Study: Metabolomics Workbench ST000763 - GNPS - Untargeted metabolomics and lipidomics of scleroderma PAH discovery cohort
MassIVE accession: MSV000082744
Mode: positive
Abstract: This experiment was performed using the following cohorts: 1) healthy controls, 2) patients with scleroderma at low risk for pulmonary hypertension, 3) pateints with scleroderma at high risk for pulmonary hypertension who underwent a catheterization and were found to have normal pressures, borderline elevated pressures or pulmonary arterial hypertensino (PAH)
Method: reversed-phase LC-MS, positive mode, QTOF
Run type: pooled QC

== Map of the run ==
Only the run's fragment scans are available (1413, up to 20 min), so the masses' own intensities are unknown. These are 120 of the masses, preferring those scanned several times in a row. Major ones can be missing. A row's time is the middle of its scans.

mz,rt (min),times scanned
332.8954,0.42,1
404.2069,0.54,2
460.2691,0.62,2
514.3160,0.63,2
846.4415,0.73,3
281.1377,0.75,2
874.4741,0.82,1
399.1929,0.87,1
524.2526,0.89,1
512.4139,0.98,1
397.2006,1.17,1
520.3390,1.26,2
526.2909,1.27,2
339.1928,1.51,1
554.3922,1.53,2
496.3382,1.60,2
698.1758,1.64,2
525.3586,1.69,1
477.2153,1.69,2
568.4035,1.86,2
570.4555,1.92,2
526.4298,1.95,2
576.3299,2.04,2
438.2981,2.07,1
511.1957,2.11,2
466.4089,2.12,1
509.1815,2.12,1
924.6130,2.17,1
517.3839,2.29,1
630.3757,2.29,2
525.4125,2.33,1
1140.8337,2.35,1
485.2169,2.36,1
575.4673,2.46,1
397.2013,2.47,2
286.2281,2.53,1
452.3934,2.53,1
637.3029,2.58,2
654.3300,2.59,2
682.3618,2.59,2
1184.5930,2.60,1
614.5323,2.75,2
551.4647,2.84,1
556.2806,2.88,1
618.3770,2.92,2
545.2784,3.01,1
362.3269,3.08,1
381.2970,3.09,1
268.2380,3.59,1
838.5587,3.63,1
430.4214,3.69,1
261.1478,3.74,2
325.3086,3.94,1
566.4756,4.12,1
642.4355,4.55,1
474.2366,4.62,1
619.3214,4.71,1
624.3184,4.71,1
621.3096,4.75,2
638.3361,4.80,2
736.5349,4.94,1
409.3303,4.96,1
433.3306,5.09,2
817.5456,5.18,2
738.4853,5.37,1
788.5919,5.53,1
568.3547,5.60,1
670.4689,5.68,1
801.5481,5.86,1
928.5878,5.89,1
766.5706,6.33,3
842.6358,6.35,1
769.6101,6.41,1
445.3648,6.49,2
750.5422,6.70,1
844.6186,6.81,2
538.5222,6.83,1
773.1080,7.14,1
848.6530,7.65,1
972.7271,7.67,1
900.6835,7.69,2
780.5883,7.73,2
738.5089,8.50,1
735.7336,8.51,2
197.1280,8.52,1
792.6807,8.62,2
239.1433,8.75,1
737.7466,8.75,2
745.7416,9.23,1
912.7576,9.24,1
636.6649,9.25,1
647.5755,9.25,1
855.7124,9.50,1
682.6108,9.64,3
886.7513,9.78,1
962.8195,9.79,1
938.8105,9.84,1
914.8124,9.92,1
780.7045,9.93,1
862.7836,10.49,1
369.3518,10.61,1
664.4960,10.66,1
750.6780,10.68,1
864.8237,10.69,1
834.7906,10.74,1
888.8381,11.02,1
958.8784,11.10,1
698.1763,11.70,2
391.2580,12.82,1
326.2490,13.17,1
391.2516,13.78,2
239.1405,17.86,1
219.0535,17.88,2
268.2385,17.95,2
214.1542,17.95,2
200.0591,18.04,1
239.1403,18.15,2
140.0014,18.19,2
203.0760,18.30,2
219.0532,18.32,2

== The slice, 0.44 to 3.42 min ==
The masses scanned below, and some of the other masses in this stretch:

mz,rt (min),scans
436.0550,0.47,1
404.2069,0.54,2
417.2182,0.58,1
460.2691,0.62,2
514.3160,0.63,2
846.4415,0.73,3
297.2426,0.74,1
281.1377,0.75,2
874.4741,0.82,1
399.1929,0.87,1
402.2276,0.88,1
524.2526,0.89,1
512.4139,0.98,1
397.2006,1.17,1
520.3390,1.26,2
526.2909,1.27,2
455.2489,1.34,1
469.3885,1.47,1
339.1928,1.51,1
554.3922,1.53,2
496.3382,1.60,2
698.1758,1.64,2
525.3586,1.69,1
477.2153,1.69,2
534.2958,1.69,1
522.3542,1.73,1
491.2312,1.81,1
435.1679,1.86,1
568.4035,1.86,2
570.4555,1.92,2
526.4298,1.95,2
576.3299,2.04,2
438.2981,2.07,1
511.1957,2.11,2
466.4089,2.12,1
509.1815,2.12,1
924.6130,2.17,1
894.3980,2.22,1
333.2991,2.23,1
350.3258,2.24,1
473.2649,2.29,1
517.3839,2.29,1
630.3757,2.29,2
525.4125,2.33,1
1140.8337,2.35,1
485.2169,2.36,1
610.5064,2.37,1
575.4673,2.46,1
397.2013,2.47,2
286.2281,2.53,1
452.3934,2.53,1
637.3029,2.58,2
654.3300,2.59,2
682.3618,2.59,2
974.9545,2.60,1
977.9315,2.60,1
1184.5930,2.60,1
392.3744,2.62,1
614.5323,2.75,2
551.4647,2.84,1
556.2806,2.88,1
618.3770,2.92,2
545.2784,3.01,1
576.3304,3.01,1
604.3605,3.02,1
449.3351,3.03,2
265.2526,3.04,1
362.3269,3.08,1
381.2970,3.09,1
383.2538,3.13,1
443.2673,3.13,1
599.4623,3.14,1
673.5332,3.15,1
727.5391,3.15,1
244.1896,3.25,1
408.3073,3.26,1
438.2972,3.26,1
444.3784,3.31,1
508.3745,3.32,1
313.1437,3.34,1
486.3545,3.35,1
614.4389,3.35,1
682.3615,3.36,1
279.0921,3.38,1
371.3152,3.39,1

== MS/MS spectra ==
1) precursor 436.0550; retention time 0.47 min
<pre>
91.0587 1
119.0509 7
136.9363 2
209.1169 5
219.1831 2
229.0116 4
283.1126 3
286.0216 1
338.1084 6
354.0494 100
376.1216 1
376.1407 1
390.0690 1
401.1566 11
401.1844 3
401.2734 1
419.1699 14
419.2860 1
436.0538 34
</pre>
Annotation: Ranked ion formulas (unconfirmed): C19H19ClN3O3S2+ 0.10. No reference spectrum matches.

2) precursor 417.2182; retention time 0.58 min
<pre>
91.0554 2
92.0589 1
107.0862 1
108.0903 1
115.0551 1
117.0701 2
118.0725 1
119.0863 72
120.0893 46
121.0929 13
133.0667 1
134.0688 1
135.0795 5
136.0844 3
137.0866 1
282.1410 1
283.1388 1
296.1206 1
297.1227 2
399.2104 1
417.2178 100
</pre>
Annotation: Level 4: C23H30FN2O4+.
Peak formulas, by exact mass: 135.0795 C9H11O+ | 417.2178 C23H30FN2O4+ (precursor)

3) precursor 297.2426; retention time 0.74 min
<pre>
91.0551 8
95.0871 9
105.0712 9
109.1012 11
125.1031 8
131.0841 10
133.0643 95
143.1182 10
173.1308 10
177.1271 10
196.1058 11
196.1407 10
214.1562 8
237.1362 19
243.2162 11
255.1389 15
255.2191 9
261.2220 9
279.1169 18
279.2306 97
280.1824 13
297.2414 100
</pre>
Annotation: Composition C18H33O3+; not identified further. (p = 0.93).
Peak formulas, by exact mass: 91.0551 C7H7+ | 109.1012 C8H13+ (C10H20O3 lost) | 133.0643 C9H9O+ | 261.2220 C18H29O+ (2 H2O lost) | 279.2306 C18H31O2+ (H2O lost) | 297.2414 C18H33O3+ (precursor)

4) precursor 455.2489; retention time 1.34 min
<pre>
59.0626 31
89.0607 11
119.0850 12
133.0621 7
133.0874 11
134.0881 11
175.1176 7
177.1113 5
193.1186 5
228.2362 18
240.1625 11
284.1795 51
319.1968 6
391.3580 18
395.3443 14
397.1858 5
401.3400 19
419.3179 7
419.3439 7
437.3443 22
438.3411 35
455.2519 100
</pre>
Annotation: By mass alone: 119.0850 C9H11+, 89.0607 C4H9O2+. Possible markers: 89.0607 (polyethylene glycol unit). No formula scored well. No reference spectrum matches.

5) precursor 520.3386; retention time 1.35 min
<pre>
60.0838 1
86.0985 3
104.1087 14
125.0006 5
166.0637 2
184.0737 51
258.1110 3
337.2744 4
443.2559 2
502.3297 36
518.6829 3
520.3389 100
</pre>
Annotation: Composition C26H51NO7P+; not identified further. (p = 1.00).
Peak formulas, by exact mass: 125.0006 C2H6O4P+ | 184.0737 C5H15NO4P+ | 337.2744 C21H37O3+ (C5H14NO4P lost) | 443.2559 C23H40O6P+ | 502.3297 C26H49NO6P+ (H2O lost) | 520.3389 C26H51NO7P+ (precursor)

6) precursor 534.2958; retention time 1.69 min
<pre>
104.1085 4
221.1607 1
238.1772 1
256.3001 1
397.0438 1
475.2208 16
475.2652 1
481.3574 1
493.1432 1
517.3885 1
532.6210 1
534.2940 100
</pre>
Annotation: Likely formula C24H50NO7P ([M+K]+, ion C24H50KNO7P+). (p = 0.78). Likely class: Glycerophospholipids. A better scan would help confirm this.
Peak formulas, by exact mass: 475.2208 C21H41KO7P+ (C3H9N lost) | 534.2940 C24H50KNO7P+ (precursor)

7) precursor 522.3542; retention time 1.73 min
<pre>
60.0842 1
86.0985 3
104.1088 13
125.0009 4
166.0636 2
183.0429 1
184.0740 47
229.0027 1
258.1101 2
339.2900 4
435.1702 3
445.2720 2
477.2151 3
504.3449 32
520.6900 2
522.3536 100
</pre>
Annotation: Composition C26H53NO7P+; not identified further. (p = 1.00).
Peak formulas, by exact mass: 125.0009 C2H6O4P+ | 184.0740 C5H15NO4P+ | 258.1101 C8H21NO6P+ | 339.2900 C21H39O3+ (C5H14NO4P lost) | 445.2720 C23H42O6P+ | 504.3449 C26H51NO6P+ (H2O lost) | 522.3536 C26H53NO7P+ (precursor)

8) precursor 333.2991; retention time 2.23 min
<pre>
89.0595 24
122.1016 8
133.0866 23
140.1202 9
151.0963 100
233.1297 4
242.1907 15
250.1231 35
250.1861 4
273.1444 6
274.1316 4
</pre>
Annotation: Likely formula C19H40O4 ([M+H]+, ion C19H41O4+). (p = 0.94). Likely class: Organooxygen compounds.
Peak formulas, by exact mass: 151.0963 C6H15O4+ (C13H26 lost)
Structure candidates for C19H40O4 [M+H]+, most likely first: 2-[2-(2-tridecoxyethoxy)ethoxy]ethanol, CCCCCCCCCCCCCOCCOCCOCCO, p=39% | other, p=61%

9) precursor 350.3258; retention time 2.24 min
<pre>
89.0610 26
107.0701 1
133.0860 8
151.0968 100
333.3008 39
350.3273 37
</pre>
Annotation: Elutes with scan 8, and together they fit one molecule, C19H40O4, as [M+H]+ there and [M+NH4]+ here. Tentatively 2-[2-(2-tridecoxyethoxy)ethoxy]ethanol, CCCCCCCCCCCCCOCCOCCOCCO or a related isomer (C19H40O4, [M+NH4]+). (p = 0.51). Likely class: Organooxygen compounds.
Peak formulas, by exact mass: 151.0968 C6H15O4+ (C13H29N lost) | 333.3008 C19H41O4+ (NH3 lost) | 350.3273 C19H44NO4+ (precursor)

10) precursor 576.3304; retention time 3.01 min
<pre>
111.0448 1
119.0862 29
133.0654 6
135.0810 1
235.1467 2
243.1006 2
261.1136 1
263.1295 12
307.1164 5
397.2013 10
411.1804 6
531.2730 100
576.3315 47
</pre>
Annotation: Neutral losses: C2H7N to 531.2730. By mass alone: 119.0862 C9H11+. Ranked ion formulas (unconfirmed): C35H46NO6+ 0.29; C28H51NO9P+ 0.21. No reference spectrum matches.

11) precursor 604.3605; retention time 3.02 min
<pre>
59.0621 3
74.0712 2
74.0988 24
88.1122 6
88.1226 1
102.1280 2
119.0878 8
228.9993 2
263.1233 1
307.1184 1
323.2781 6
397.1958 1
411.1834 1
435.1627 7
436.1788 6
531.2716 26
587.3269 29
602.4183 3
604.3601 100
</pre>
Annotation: By mass alone: 102.1280 C6H16N+, 88.1122 C5H14N+, 74.0712 C2H8N3+. No formula scored well. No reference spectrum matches.

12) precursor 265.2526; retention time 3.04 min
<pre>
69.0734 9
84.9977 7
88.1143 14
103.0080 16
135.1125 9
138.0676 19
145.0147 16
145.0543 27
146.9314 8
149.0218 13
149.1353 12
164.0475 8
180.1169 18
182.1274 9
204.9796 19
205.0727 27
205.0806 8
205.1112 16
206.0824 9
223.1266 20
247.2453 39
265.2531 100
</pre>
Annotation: Ion formula probably C18H33O+. This ion alone may not settle the call.

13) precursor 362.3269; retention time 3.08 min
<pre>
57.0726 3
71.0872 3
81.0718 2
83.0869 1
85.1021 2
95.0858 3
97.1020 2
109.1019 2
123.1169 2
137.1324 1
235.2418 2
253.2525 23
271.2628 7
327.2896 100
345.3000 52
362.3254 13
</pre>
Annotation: Likely the lipid MG 17:0 (C20H40O4, [M+NH4]+). (p = 0.83).
Peak formulas, by exact mass: 253.2525 C17H33O+ | 271.2628 C17H35O2+ (C3H9NO2 lost) | 327.2896 C20H39O3+ (H2O + NH3 lost) | 345.3000 C20H41O4+ (NH3 lost) | 362.3254 C20H44NO4+ (precursor)

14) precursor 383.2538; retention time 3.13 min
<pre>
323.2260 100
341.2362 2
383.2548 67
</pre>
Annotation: Comes out with scan 13, and together they fit one molecule, C20H40O4, as [M+NH4]+ there and [M+K]+ here. So this ion is probably C20H40KO4+.

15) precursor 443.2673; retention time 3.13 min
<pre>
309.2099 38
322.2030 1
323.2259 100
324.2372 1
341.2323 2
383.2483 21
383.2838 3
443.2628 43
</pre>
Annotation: Neutral losses: C2H4O2 to 383.2483. Ranked ion formulas (unconfirmed): C21H39N4O4S+ 0.16. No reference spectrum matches.

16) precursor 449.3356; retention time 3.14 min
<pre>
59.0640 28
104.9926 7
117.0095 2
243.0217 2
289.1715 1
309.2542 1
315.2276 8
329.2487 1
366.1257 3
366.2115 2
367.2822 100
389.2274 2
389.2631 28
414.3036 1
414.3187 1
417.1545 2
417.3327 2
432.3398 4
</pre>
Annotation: Ranked ion formulas (unconfirmed): C26H45N2O4+ 0.17. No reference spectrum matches.

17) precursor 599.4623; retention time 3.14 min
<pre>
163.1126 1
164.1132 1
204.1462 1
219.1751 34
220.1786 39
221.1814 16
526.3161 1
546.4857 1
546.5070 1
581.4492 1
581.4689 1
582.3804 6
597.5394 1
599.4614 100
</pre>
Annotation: Ion formula probably C36H64NaO5+. This ion alone may not settle the call. (p = 0.78).
Peak formulas, by exact mass: 219.1751 C15H23O+ | 599.4614 C36H64NaO5+ (precursor)

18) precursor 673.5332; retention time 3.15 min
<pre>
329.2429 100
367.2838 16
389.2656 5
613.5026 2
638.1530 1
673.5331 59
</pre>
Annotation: Ranked ion formulas (unconfirmed): C37H73N2O8+ 0.09. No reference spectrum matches.

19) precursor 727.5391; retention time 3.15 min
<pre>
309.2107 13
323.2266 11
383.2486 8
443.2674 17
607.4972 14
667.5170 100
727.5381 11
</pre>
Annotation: Neutral losses: C2H4O2 to 667.5170. Ranked ion formulas (unconfirmed): C40H76N2O7P+ 0.10. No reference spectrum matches.

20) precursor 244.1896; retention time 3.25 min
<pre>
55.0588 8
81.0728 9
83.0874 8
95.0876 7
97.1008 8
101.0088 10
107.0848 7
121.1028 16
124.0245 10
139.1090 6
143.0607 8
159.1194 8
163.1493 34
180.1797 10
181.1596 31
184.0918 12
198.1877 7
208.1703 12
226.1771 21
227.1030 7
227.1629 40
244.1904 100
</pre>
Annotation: Composition C13H26NO3+; not identified further. A better scan would help confirm this.

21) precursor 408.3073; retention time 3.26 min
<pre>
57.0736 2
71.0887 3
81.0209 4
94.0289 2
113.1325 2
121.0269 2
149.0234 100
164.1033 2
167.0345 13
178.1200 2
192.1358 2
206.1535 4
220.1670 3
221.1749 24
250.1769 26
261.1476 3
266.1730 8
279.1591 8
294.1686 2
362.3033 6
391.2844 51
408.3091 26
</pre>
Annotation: Likely formula C24H38O4 ([M+NH4]+, ion C24H42NO4+). (p = 0.87). Likely class: Benzene and substituted derivatives.
Peak formulas, by exact mass: 149.0234 C8H5O3+ | 167.0345 C8H7O4+ | 221.1749 C11H25O4+ (C13H17N lost) | 279.1591 C16H23O4+ (C8H19N lost) | 362.3033 C23H40NO2+ (CH2O2 lost) | 391.2844 C24H39O4+ (NH3 lost) | 408.3091 C24H42NO4+ (precursor)

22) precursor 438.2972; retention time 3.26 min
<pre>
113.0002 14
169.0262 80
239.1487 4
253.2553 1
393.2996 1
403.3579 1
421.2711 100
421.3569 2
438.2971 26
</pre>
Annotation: Neutral losses: NH3 to 421.2711. Ranked ion formulas (unconfirmed): C21H45NO6P+ 0.73. Under C21H45NO6P+: fragments: 421.2711 C21H42O6P+, 169.0262 C4H10O5P+, 113.0002 CH6O4P+. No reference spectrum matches.

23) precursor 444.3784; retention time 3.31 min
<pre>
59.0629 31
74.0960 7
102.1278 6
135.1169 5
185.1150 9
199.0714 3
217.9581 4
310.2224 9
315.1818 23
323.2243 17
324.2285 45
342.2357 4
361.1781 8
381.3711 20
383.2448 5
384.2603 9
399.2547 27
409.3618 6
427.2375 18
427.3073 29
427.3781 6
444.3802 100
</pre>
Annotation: By mass alone: 135.1169 C10H15+, 102.1278 C6H16N+, 74.0960 C4H12N+. No formula scored well. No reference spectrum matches.

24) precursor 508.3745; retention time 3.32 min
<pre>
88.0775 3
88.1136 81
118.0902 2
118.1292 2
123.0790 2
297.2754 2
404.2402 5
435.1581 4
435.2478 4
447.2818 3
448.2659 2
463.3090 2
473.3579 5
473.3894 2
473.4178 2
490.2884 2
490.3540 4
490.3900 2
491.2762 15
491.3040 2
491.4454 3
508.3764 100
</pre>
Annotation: Ion formula probably C28H55KNO4+. This ion alone may not settle the call.

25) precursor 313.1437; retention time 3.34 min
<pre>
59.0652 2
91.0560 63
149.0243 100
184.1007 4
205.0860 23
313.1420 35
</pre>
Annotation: Likely Benzyl butyl phthalate, CCCCOC(=O)c1ccccc1C(=O)OCc1ccccc1 or a close isomer (C19H20O4, [M+H]+). (p = 0.81). Likely class: Benzene and substituted derivatives.
Peak formulas, by exact mass: 149.0243 C8H5O3+ (C11H16O lost) | 205.0860 C12H13O3+ (C7H8O lost) | 313.1420 C19H21O4+ (precursor)
Structure candidates for C19H20O4 [M+H]+, most likely first: Benzyl butyl phthalate, CCCCOC(=O)c1ccccc1C(=O)OCc1ccccc1, p=45% | other, p=55%

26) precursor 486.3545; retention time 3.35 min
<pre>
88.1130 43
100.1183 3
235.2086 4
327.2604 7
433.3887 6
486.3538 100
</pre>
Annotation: Ion formula probably C28H49NNaO4+. This ion alone may not settle the call. (p = 0.71).
Peak formulas, by exact mass: 88.1130 C5H14N+ | 486.3538 C28H49NNaO4+ (precursor)

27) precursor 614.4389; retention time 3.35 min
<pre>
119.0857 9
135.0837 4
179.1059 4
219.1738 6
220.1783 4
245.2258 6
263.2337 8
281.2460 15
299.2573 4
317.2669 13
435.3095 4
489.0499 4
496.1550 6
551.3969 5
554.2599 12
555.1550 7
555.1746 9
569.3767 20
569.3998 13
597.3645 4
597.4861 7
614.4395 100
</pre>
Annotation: By mass alone: 119.0857 C9H11+. No formula scored well. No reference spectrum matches.

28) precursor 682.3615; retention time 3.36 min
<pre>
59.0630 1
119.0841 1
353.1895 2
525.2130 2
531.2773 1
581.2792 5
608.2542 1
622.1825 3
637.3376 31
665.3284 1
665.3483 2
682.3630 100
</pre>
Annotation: Ranked ion formulas (unconfirmed): C35H56NO10S+ 0.11. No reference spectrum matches.

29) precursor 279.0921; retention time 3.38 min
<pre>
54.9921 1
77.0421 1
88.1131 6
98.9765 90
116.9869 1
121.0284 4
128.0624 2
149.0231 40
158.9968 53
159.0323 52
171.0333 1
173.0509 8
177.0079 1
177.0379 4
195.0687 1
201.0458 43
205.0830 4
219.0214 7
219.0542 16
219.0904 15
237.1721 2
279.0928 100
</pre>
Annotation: Composition C18H16OP+; not identified further. Some main peaks are unassigned, so the spectrum may be mixed.

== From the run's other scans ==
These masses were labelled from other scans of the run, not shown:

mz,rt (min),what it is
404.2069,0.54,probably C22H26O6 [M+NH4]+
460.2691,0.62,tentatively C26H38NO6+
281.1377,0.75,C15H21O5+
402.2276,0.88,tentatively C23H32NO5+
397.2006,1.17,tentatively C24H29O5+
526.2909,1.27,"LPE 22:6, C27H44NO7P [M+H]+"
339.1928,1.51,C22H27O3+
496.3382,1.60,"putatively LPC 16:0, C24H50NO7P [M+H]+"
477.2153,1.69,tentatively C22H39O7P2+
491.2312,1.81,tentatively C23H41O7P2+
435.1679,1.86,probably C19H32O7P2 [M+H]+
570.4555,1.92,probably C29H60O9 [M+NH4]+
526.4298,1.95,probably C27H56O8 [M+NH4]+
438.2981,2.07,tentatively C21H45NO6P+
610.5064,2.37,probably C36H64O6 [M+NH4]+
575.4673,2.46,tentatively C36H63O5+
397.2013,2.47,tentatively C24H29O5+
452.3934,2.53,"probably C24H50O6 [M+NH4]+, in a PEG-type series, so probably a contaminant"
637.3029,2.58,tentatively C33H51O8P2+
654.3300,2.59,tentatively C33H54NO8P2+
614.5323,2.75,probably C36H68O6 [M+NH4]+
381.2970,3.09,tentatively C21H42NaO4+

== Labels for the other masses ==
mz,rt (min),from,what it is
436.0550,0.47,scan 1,unassigned
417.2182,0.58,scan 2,C23H30FN2O4+
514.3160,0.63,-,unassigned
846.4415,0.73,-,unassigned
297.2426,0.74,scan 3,C18H33O3+
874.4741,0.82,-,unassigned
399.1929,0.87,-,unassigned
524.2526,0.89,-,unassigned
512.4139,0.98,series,"probably an ethoxylated polymer, one of a series 44.026 Da apart in neutral mass"
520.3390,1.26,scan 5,C26H51NO7P+
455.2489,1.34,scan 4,unassigned
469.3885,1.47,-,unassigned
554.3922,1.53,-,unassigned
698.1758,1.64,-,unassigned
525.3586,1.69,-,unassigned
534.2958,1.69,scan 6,probably C24H50NO7P [M+K]+
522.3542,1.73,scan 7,C26H53NO7P+
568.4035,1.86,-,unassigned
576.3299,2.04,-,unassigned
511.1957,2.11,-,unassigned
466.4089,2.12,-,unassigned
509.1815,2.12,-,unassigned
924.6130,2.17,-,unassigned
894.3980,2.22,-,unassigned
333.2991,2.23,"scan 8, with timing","probably [M+H]+ of the molecule that gives 350.3258 (tentatively 2-[2-(2-tridecoxyethoxy)ethoxy]ethanol or an isomer), usually a lab contaminant"
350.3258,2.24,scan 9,"tentatively 2-[2-(2-tridecoxyethoxy)ethoxy]ethanol or an isomer, C19H40O4 [M+NH4]+, usually a lab contaminant"
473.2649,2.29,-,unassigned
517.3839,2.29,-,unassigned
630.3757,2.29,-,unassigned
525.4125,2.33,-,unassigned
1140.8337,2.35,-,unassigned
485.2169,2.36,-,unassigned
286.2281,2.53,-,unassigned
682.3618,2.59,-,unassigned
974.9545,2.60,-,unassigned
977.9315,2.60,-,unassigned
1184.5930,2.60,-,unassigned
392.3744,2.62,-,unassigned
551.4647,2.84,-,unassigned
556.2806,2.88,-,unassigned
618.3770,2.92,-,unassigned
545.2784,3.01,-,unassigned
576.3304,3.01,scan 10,unassigned
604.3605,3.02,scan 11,unassigned
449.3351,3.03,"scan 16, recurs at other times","unassigned (perhaps background, or a peak's tail)"
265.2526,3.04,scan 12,tentatively C18H33O+
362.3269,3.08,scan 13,"likely MG 17:0, C20H40O4 [M+NH4]+"
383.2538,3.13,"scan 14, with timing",probably [M+K]+ of the molecule that gives 362.3269 (likely MG 17:0)
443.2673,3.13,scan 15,unassigned
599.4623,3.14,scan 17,tentatively C36H64NaO5+
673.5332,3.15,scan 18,unassigned
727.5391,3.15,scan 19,unassigned
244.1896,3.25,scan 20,probably C13H26NO3+
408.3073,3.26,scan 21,probably C24H38O4 [M+NH4]+
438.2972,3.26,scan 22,unassigned
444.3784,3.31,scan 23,unassigned
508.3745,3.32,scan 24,tentatively C28H55KNO4+
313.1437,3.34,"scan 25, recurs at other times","likely Benzyl butyl phthalate or an isomer, C19H20O4 [M+H]+, usually a lab contaminant (perhaps background, or a peak's tail)"
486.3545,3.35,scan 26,tentatively C28H49NNaO4+
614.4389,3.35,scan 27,unassigned
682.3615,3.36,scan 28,unassigned
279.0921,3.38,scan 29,probably C18H16OP+ (the spectrum may be mixed)
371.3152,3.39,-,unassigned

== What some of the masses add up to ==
- At 2.24 min, 2 masses probably come from one molecule, tentatively 2-[2-(2-tridecoxyethoxy)ethoxy]ethanol or an isomer (C19H40O4), usually a lab contaminant: 350.3258 [M+NH4]+ and 333.2991 [M+H]+.
- At 3.08 min, 2 masses probably come from one molecule, likely MG 17:0 (C20H40O4): 362.3269 [M+NH4]+ and 383.2538 [M+K]+.